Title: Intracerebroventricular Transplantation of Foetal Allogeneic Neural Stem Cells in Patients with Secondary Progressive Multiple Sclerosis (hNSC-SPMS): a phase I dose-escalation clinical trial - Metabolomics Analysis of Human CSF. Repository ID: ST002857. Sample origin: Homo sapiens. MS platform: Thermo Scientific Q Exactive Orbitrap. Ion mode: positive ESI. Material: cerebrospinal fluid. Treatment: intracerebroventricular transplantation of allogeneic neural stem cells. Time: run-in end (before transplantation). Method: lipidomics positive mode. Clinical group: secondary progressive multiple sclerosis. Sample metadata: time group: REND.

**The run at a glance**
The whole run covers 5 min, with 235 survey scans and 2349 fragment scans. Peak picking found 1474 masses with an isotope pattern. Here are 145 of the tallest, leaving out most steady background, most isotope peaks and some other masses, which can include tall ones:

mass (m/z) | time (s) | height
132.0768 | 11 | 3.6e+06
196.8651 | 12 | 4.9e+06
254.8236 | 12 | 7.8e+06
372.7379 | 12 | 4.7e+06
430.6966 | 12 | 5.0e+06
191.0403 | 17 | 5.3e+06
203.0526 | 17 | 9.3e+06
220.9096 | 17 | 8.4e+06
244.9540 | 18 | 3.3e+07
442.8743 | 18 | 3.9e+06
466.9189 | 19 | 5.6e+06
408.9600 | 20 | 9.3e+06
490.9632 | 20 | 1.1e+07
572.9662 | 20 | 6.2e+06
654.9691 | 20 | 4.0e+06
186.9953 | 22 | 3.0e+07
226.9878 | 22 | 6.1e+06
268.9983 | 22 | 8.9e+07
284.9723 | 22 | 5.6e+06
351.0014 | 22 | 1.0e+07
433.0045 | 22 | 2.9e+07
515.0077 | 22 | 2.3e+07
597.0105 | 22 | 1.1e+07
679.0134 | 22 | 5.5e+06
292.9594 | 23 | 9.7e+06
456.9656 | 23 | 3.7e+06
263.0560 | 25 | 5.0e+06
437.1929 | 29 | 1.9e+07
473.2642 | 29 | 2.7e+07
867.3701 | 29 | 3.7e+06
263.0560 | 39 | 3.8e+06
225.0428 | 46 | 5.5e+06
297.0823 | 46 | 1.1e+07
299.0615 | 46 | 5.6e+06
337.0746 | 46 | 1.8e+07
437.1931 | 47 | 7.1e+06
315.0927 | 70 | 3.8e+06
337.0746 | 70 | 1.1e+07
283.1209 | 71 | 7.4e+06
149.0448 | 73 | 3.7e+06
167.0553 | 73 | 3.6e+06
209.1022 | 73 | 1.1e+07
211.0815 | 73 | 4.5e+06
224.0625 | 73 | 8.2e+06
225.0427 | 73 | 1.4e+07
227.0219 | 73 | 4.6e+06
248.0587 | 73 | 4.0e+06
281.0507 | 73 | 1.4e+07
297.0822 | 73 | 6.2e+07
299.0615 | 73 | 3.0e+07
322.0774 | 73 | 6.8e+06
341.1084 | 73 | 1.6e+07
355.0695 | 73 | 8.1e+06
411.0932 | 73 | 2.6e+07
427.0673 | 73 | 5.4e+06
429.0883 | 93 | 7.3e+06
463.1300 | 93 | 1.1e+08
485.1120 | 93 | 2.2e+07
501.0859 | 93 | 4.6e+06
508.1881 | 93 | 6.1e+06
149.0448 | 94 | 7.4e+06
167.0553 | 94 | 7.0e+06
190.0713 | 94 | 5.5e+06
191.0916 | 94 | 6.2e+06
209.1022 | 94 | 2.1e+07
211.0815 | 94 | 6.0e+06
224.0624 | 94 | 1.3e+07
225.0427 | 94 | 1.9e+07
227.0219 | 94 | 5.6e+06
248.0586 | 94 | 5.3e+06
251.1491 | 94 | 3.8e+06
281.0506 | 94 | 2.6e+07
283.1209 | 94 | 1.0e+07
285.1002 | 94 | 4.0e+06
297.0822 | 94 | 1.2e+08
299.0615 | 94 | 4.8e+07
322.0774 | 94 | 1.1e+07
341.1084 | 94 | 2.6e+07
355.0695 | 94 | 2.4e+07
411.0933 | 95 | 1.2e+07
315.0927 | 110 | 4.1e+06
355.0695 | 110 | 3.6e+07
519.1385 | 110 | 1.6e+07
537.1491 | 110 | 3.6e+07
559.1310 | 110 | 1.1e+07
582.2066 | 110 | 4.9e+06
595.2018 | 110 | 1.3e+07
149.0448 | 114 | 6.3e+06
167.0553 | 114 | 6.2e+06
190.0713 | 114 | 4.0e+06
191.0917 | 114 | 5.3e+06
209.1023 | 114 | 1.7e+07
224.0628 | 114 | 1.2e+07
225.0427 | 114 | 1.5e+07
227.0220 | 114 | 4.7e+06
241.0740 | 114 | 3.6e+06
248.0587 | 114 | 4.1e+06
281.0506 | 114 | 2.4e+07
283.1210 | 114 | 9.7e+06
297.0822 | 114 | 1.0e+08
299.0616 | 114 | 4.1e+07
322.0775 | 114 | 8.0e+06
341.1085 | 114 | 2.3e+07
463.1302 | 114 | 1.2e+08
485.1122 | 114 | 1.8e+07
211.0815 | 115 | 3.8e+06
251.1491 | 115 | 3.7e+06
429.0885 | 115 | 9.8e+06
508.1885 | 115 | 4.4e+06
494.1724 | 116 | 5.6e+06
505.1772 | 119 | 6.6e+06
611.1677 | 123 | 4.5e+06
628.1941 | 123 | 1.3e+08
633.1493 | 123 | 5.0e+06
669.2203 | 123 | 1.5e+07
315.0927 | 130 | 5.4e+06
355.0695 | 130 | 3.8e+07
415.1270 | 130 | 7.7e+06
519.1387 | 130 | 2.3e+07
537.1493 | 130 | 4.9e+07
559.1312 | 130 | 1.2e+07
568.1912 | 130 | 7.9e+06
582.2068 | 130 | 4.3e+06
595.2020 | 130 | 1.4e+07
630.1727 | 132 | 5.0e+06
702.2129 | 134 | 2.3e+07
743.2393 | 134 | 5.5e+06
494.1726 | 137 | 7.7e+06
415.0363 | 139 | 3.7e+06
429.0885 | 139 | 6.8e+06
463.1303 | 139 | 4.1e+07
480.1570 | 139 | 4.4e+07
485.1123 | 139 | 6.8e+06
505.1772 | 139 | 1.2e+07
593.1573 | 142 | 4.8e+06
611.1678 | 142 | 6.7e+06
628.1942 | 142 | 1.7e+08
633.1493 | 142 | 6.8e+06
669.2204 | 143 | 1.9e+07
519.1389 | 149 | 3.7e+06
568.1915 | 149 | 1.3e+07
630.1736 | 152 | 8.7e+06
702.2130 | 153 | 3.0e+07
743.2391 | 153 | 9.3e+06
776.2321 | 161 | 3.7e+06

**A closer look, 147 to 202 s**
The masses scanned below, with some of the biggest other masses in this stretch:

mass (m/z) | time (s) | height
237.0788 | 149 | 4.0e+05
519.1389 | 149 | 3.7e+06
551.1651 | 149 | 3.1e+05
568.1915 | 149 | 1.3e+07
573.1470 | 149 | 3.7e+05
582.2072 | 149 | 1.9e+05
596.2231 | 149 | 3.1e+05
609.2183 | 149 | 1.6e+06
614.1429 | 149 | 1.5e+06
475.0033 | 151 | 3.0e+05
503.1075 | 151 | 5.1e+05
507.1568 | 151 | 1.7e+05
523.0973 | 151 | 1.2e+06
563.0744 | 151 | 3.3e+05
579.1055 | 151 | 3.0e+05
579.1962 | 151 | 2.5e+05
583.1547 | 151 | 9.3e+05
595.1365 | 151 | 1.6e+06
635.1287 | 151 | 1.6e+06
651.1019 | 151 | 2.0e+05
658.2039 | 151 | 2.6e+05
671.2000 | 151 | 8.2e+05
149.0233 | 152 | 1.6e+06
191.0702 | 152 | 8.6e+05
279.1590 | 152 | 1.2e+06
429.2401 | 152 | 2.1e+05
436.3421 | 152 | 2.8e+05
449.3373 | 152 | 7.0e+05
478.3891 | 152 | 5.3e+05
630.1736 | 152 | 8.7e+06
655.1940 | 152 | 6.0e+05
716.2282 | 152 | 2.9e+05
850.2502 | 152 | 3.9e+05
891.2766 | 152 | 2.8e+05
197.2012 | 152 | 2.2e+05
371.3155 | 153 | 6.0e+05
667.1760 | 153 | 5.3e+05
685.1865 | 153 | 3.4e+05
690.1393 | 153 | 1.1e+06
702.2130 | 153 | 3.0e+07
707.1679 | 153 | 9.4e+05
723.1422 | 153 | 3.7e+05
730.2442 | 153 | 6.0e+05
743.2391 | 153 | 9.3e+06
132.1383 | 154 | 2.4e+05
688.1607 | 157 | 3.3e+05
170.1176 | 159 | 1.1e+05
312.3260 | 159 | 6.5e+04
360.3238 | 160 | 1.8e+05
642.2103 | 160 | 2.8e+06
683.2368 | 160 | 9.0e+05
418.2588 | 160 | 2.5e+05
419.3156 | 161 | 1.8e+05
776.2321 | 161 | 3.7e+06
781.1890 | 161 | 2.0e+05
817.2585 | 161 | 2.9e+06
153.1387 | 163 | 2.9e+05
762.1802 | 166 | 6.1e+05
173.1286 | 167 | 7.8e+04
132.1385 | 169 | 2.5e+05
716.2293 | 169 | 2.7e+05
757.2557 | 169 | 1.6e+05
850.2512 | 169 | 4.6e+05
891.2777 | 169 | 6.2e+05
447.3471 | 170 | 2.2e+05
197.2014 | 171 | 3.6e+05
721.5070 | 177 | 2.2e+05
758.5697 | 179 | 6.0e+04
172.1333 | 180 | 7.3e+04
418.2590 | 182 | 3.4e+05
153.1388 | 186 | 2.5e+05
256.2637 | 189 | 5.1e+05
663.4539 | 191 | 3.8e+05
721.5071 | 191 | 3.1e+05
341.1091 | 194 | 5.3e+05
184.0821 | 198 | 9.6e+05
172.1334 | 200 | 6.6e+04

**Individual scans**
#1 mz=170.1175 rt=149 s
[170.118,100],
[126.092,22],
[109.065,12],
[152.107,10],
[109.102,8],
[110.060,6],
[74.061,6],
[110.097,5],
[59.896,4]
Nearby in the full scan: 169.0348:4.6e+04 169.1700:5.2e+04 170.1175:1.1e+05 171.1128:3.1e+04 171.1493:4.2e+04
Composition C9H16NO2+; not identified further. Estimated probability 0.99.
Peaks:
  m/z 74.061 C3H8NO+
  m/z 109.065 C7H9O+
  m/z 109.102 C8H13+
  m/z 110.060 C6H8NO+
  m/z 110.097 C7H12N+
  m/z 126.092 C7H12NO+
  m/z 152.107 C9H14NO+
  m/z 170.118 C9H16NO2+ precursor

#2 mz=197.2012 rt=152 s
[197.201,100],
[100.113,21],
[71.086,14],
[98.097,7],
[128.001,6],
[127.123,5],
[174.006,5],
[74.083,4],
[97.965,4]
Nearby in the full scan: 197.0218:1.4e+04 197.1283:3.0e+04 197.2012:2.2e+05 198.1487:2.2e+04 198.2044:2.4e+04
Composition C12H25N2+; not identified further. Estimated probability 0.99.
Peaks:
  m/z 71.086 C5H11+
  m/z 98.097 C6H12N+
  m/z 100.113 C6H14N+
  m/z 127.123 C7H15N2+
  m/z 197.201 C12H25N2+ precursor

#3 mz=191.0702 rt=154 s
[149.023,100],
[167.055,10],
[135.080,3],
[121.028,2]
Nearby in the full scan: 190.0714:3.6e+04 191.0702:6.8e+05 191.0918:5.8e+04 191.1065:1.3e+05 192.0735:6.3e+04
Composition C11H11O3+; not identified further. Estimated probability 0.99.
Peaks:
  m/z 149.023 C8H5O3+
Possible structures for C11H12O4 [M+H-H2O]+ (probability):
  2-propoxycarbonylbenzoic acid, CCCOC(=O)c1ccccc1C(=O)O, p=0.40
  not listed, p=0.60

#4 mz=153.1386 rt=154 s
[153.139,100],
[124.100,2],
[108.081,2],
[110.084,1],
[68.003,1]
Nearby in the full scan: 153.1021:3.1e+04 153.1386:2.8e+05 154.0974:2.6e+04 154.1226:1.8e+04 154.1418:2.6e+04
Composition C9H17N2+; not identified further. Estimated probability 1.00.
Peaks:
  m/z 108.081 C7H10N+
  m/z 153.139 C9H17N2+ precursor

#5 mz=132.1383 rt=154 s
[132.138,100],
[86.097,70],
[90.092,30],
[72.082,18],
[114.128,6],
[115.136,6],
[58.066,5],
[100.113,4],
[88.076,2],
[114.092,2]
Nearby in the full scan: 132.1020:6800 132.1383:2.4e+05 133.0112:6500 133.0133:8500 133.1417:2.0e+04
Composition C7H18NO+; not identified further. Estimated probability 1.00. Class: Organonitrogen compounds.
Peaks:
  m/z 58.066 C3H8N+
  m/z 72.082 C4H10N+
  m/z 86.097 C5H12N+
  m/z 90.092 C4H12NO+
  m/z 100.113 C6H14N+
  m/z 114.128 C7H16N+
  m/z 132.138 C7H18NO+ precursor

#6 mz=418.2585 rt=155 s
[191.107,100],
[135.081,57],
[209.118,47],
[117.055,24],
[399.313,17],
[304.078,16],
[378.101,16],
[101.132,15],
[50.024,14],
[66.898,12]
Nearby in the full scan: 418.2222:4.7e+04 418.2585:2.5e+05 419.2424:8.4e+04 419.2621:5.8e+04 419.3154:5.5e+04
C24H36NO5+; most likely C24H32O5 as [M+NH4]+. No structure assigned. Estimated probability 0.95. Class: Benzene and substituted derivatives.
Peaks:
  m/z 101.132 C7H17+
  m/z 117.055 C5H9O3+
  m/z 135.081 C9H11O+
  m/z 191.107 C12H15O2+
  m/z 209.118 C12H17O3+
Possible structures for C24H32O5 [M+NH4]+ (probability):
  CCCOCC(O)COc1ccc(C(C)(C)c2ccc(OCC3CO3)cc2)cc1, p=0.27
  CC(C)OCC(O)COc1ccc(C(C)(C)c2ccc(OCC3CO3)cc2)cc1 (in silico), p=0.16
  not listed, p=0.57

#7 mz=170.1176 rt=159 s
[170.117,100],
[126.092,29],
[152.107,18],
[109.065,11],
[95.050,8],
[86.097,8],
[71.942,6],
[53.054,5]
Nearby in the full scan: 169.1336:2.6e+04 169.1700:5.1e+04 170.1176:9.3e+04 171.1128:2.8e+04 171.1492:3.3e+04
Composition C9H16NO2+; not identified further. Estimated probability 0.99.
Peaks:
  m/z 86.097 C5H12N+
  m/z 95.050 C6H7O+
  m/z 109.065 C7H9O+
  m/z 126.092 C7H12NO+
  m/z 152.107 C9H14NO+
  m/z 170.117 C9H16NO2+ precursor

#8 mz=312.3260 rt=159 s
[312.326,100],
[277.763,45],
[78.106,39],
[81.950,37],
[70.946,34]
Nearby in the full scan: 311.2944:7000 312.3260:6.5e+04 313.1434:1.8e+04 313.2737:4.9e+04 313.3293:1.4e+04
Best ion formula, uncertain: C20H42NO+. Some main peaks are unassigned, so the spectrum may be mixed.

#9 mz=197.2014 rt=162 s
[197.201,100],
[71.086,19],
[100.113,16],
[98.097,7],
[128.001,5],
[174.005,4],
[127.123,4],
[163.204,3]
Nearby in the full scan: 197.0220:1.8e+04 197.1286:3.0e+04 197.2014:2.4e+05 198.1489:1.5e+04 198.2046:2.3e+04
Composition C12H25N2+; not identified further. Estimated probability 0.99.
Peaks:
  m/z 71.086 C5H11+
  m/z 98.097 C6H12N+
  m/z 100.113 C6H14N+
  m/z 127.123 C7H15N2+
  m/z 197.201 C12H25N2+ precursor

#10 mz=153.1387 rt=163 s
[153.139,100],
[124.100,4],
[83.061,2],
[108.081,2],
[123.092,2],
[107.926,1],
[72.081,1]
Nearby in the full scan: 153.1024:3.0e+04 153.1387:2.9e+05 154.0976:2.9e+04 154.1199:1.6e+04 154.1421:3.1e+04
Composition C9H17N2+; not identified further. Estimated probability 0.99.
Peaks:
  m/z 72.081 C4H10N+
  m/z 83.061 C4H7N2+
  m/z 108.081 C7H10N+
  m/z 123.092 C7H11N2+
  m/z 153.139 C9H17N2+ precursor

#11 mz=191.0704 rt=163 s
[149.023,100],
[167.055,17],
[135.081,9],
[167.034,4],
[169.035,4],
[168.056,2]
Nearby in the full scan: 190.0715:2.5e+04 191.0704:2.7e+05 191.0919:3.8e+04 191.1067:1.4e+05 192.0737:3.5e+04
Composition C11H11O3+; not identified further. Estimated probability 0.99.
Peaks:
  m/z 135.081 C9H11O+
  m/z 149.023 C8H5O3+

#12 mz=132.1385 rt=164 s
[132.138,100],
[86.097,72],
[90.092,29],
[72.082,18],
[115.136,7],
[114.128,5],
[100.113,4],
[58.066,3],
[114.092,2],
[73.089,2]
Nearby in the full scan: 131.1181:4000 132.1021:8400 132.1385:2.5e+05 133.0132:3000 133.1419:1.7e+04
Composition C7H18NO+; not identified further. Estimated probability 1.00. Class: Organonitrogen compounds.
Peaks:
  m/z 72.082 C4H10N+
  m/z 86.097 C5H12N+
  m/z 90.092 C4H12NO+
  m/z 100.113 C6H14N+
  m/z 114.128 C7H16N+
  m/z 132.138 C7H18NO+ precursor

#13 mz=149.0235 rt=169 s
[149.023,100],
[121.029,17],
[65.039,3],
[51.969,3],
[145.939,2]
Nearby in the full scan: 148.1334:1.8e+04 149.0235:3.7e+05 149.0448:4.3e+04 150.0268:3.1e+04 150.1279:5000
This mass peaks at the same time as that of scan 3, whose fragments include this mass, so it may be a piece formed before the scan. Going by this scan only: Composition C8H5O3+; not identified further. Estimated probability 0.99.
Peaks:
  m/z 65.039 C5H5+
  m/z 121.029 C7H5O2+
  m/z 149.023 C8H5O3+ precursor

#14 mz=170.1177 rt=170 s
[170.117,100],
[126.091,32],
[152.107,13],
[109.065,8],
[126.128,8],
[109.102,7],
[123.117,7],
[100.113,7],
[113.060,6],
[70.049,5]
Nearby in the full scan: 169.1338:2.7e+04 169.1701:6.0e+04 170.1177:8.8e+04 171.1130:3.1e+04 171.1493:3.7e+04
Composition C9H16NO2+; not identified further. Estimated probability 0.99.
Peaks:
  m/z 100.113 C6H14N+
  m/z 109.065 C7H9O+
  m/z 109.102 C8H13+
  m/z 113.060 C6H9O2+
  m/z 126.091 C7H12NO+
  m/z 126.128 C8H16N+
  m/z 152.107 C9H14NO+
  m/z 170.117 C9H16NO2+ precursor

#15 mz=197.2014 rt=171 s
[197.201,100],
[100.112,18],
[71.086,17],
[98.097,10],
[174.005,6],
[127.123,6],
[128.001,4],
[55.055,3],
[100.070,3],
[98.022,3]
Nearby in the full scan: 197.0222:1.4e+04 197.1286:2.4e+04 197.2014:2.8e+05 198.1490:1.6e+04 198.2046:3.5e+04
Composition C12H25N2+; not identified further. Estimated probability 0.99.
Peaks:
  m/z 55.055 C4H7+
  m/z 71.086 C5H11+
  m/z 98.097 C6H12N+
  m/z 100.112 C6H14N+
  m/z 127.123 C7H15N2+
  m/z 197.201 C12H25N2+ precursor

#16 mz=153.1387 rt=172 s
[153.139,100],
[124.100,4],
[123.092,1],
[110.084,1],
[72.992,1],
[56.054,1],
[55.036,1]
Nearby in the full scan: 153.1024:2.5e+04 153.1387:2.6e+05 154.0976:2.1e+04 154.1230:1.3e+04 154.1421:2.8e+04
Composition C9H17N2+; not identified further. Estimated probability 0.99.
Peaks:
  m/z 123.092 C7H11N2+
  m/z 153.139 C9H17N2+ precursor

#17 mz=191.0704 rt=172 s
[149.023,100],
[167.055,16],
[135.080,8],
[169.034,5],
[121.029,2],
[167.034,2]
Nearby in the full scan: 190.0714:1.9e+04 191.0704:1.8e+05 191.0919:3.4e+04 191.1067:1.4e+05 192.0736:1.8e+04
Composition C11H11O3+; not identified further. Estimated probability 0.99.
Peaks:
  m/z 135.080 C9H11O+
  m/z 149.023 C8H5O3+
Possible structures for C11H12O4 [M+H-H2O]+ (probability):
  2-propoxycarbonylbenzoic acid, CCCOC(=O)c1ccccc1C(=O)O, p=0.40
  not listed, p=0.60

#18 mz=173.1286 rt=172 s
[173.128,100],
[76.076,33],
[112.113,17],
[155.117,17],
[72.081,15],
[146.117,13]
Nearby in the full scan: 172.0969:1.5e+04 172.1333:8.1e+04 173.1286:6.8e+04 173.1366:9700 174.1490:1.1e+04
Composition C8H17N2O2+; not identified further. Estimated probability 0.97.
Peaks:
  m/z 72.081 C4H10N+
  m/z 76.076 C3H10NO+
  m/z 112.113 C7H14N+
  m/z 155.117 C8H15N2O+
  m/z 173.128 C8H17N2O2+ precursor

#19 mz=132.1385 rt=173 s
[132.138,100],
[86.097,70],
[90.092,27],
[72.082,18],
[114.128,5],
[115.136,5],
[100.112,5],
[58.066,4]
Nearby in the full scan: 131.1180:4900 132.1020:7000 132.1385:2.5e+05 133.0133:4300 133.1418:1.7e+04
Composition C7H18NO+; not identified further. Estimated probability 1.00.
Peaks:
  m/z 58.066 C3H8N+
  m/z 72.082 C4H10N+
  m/z 86.097 C5H12N+
  m/z 90.092 C4H12NO+
  m/z 100.112 C6H14N+
  m/z 114.128 C7H16N+
  m/z 132.138 C7H18NO+ precursor

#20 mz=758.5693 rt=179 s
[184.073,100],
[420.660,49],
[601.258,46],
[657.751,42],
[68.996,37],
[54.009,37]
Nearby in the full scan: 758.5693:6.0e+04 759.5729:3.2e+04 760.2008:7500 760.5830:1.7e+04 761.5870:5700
phosphatidylcholine; PC 34:2; C42H80NO8P; [M+H]+.
Peaks:
  m/z 184.073 C5H15NO4P+

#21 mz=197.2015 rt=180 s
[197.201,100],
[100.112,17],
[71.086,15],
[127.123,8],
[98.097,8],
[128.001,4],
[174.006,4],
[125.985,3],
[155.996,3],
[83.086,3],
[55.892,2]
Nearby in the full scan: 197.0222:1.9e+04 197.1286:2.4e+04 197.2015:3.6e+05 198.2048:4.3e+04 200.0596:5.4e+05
Composition C12H25N2+; not identified further. Estimated probability 0.99.
Peaks:
  m/z 71.086 C5H11+
  m/z 83.086 C6H11+
  m/z 98.097 C6H12N+
  m/z 100.112 C6H14N+
  m/z 127.123 C7H15N2+
  m/z 197.201 C12H25N2+ precursor

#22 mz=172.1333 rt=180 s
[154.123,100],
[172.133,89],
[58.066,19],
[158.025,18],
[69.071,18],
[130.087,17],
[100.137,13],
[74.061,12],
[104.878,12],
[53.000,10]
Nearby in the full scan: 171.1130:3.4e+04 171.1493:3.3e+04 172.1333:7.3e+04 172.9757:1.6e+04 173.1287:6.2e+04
C9H18NO2+; most likely C9H17NO2 as [M+H]+. No structure assigned. Estimated probability 0.82.
Peaks:
  m/z 58.066 C3H8N+
  m/z 69.071 C5H9+
  m/z 74.061 C3H8NO+
  m/z 130.087 C6H12NO2+
  m/z 154.123 C9H16NO+
  m/z 172.133 C9H18NO2+ precursor

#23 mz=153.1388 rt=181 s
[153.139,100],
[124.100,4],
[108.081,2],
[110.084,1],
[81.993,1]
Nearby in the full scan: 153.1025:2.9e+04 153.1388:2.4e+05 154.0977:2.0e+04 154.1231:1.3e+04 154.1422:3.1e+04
Composition C9H17N2+; not identified further. Estimated probability 1.00.
Peaks:
  m/z 108.081 C7H10N+
  m/z 153.139 C9H17N2+ precursor

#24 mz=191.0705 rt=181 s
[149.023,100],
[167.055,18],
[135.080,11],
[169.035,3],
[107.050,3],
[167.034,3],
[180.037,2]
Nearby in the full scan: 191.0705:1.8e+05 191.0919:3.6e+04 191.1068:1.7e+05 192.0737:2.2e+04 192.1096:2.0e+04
Composition C11H11O3+; not identified further. Estimated probability 0.99.
Peaks:
  m/z 135.080 C9H11O+
  m/z 149.023 C8H5O3+
Possible structures for C11H12O4 [M+H-H2O]+ (probability):
  2-propoxycarbonylbenzoic acid, CCCOC(=O)c1ccccc1C(=O)O, p=0.40
  not listed, p=0.60

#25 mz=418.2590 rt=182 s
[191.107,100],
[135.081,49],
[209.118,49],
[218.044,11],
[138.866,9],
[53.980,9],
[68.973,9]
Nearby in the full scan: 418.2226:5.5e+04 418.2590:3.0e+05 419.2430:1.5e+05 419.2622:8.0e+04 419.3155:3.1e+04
C24H36NO5+; most likely C24H32O5 as [M+NH4]+. No structure assigned. Estimated probability 0.95. Class: Benzene and substituted derivatives.
Peaks:
  m/z 135.081 C9H11O+
  m/z 191.107 C12H15O2+
  m/z 209.118 C12H17O3+
Possible structures for C24H32O5 [M+NH4]+ (probability):
  CCCOCC(O)COc1ccc(C(C)(C)c2ccc(OCC3CO3)cc2)cc1, p=0.27
  CC(C)OCC(O)COc1ccc(C(C)(C)c2ccc(OCC3CO3)cc2)cc1 (in silico), p=0.16
  not listed, p=0.57

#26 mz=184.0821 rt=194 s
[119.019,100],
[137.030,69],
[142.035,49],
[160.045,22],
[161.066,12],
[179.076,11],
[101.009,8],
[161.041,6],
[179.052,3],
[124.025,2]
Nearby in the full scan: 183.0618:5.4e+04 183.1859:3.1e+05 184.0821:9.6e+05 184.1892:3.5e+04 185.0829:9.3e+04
Likely magnesium adduct ion: MgC7H14NO3+. Estimated probability 0.67.

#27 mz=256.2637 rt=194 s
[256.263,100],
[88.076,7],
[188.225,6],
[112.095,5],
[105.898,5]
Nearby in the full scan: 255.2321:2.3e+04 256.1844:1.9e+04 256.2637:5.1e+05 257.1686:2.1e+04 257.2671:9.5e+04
Composition C16H34NO+; not identified further.

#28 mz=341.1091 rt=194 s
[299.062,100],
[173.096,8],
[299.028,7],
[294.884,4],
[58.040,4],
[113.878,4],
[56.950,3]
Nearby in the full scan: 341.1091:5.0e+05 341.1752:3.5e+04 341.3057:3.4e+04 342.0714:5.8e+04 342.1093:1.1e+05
Reads as siloxane background ion. Estimated probability 0.95.

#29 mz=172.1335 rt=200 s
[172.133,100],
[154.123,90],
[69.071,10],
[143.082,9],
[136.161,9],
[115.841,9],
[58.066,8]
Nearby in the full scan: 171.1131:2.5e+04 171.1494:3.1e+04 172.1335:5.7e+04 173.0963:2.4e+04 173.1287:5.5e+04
C9H18NO2+; most likely C9H17NO2 as [M+H]+. No structure assigned. Estimated probability 0.83.
Peaks:
  m/z 58.066 C3H8N+
  m/z 69.071 C5H9+
  m/z 154.123 C9H16NO+
  m/z 172.133 C9H18NO2+ precursor

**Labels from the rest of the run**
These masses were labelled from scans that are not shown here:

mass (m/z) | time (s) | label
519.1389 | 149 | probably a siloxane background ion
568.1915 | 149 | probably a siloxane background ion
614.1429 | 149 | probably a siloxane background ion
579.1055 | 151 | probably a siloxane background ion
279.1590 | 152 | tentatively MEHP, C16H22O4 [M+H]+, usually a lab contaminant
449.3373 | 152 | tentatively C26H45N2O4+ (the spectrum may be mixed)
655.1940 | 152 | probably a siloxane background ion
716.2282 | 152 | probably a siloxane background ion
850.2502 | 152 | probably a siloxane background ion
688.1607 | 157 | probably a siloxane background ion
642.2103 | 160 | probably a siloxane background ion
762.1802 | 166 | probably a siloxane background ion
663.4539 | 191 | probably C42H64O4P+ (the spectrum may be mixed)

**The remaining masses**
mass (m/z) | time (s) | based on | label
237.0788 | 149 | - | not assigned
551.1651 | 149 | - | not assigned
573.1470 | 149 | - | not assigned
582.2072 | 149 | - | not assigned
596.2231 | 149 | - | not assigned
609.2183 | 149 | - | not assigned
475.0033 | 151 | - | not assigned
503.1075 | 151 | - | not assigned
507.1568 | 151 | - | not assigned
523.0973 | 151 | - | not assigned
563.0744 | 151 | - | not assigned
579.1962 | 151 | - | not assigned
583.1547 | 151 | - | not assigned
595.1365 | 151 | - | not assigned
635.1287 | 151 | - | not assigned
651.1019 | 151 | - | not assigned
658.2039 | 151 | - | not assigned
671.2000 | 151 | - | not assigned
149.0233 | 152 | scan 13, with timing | C8H5O3+, probably an in-source fragment of the molecule that gives 191.0702 (C11H11O3+)
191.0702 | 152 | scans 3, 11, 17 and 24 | C11H11O3+
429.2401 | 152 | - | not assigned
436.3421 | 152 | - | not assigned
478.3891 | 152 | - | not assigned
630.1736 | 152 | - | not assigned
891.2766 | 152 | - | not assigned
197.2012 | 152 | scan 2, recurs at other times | C12H25N2+ (perhaps background, or a peak's tail)
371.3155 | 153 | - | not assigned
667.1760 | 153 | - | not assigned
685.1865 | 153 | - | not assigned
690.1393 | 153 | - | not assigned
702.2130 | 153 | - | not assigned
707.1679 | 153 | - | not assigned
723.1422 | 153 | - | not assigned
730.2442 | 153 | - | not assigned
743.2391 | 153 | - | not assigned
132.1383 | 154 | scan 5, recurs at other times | C7H18NO+ (perhaps background, or a peak's tail)
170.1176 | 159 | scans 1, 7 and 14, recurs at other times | C9H16NO2+ (perhaps background, or a peak's tail)
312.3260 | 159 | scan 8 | tentatively C20H42NO+ (the spectrum may be mixed)
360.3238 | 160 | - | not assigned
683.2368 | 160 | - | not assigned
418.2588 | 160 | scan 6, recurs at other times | probably C24H32O5 [M+NH4]+ (perhaps background, or a peak's tail)
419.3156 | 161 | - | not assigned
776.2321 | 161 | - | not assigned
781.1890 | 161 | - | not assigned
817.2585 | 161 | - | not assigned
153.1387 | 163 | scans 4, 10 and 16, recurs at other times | C9H17N2+ (perhaps background, or a peak's tail)
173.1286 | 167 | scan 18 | C8H17N2O2+
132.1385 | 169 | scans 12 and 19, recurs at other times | C7H18NO+ (perhaps background, or a peak's tail)
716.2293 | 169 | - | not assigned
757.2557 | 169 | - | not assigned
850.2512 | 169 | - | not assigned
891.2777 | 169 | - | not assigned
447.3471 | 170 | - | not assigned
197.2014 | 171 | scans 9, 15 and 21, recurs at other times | C12H25N2+ (perhaps background, or a peak's tail)
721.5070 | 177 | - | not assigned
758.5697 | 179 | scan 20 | PC 34:2, C42H80NO8P [M+H]+
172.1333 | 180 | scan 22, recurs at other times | probably C9H17NO2 [M+H]+ (perhaps background, or a peak's tail)
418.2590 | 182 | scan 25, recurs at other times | probably C24H32O5 [M+NH4]+ (perhaps background, or a peak's tail)
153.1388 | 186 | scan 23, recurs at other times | C9H17N2+ (perhaps background, or a peak's tail)
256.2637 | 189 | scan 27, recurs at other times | probably C16H34NO+ (perhaps background, or a peak's tail)
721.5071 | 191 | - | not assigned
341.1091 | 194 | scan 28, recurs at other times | probably a siloxane background ion (perhaps background, or a peak's tail)
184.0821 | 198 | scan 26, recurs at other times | probably a magnesium adduct ion (perhaps background, or a peak's tail)
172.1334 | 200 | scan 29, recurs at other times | probably C9H17NO2 [M+H]+ (perhaps background, or a peak's tail)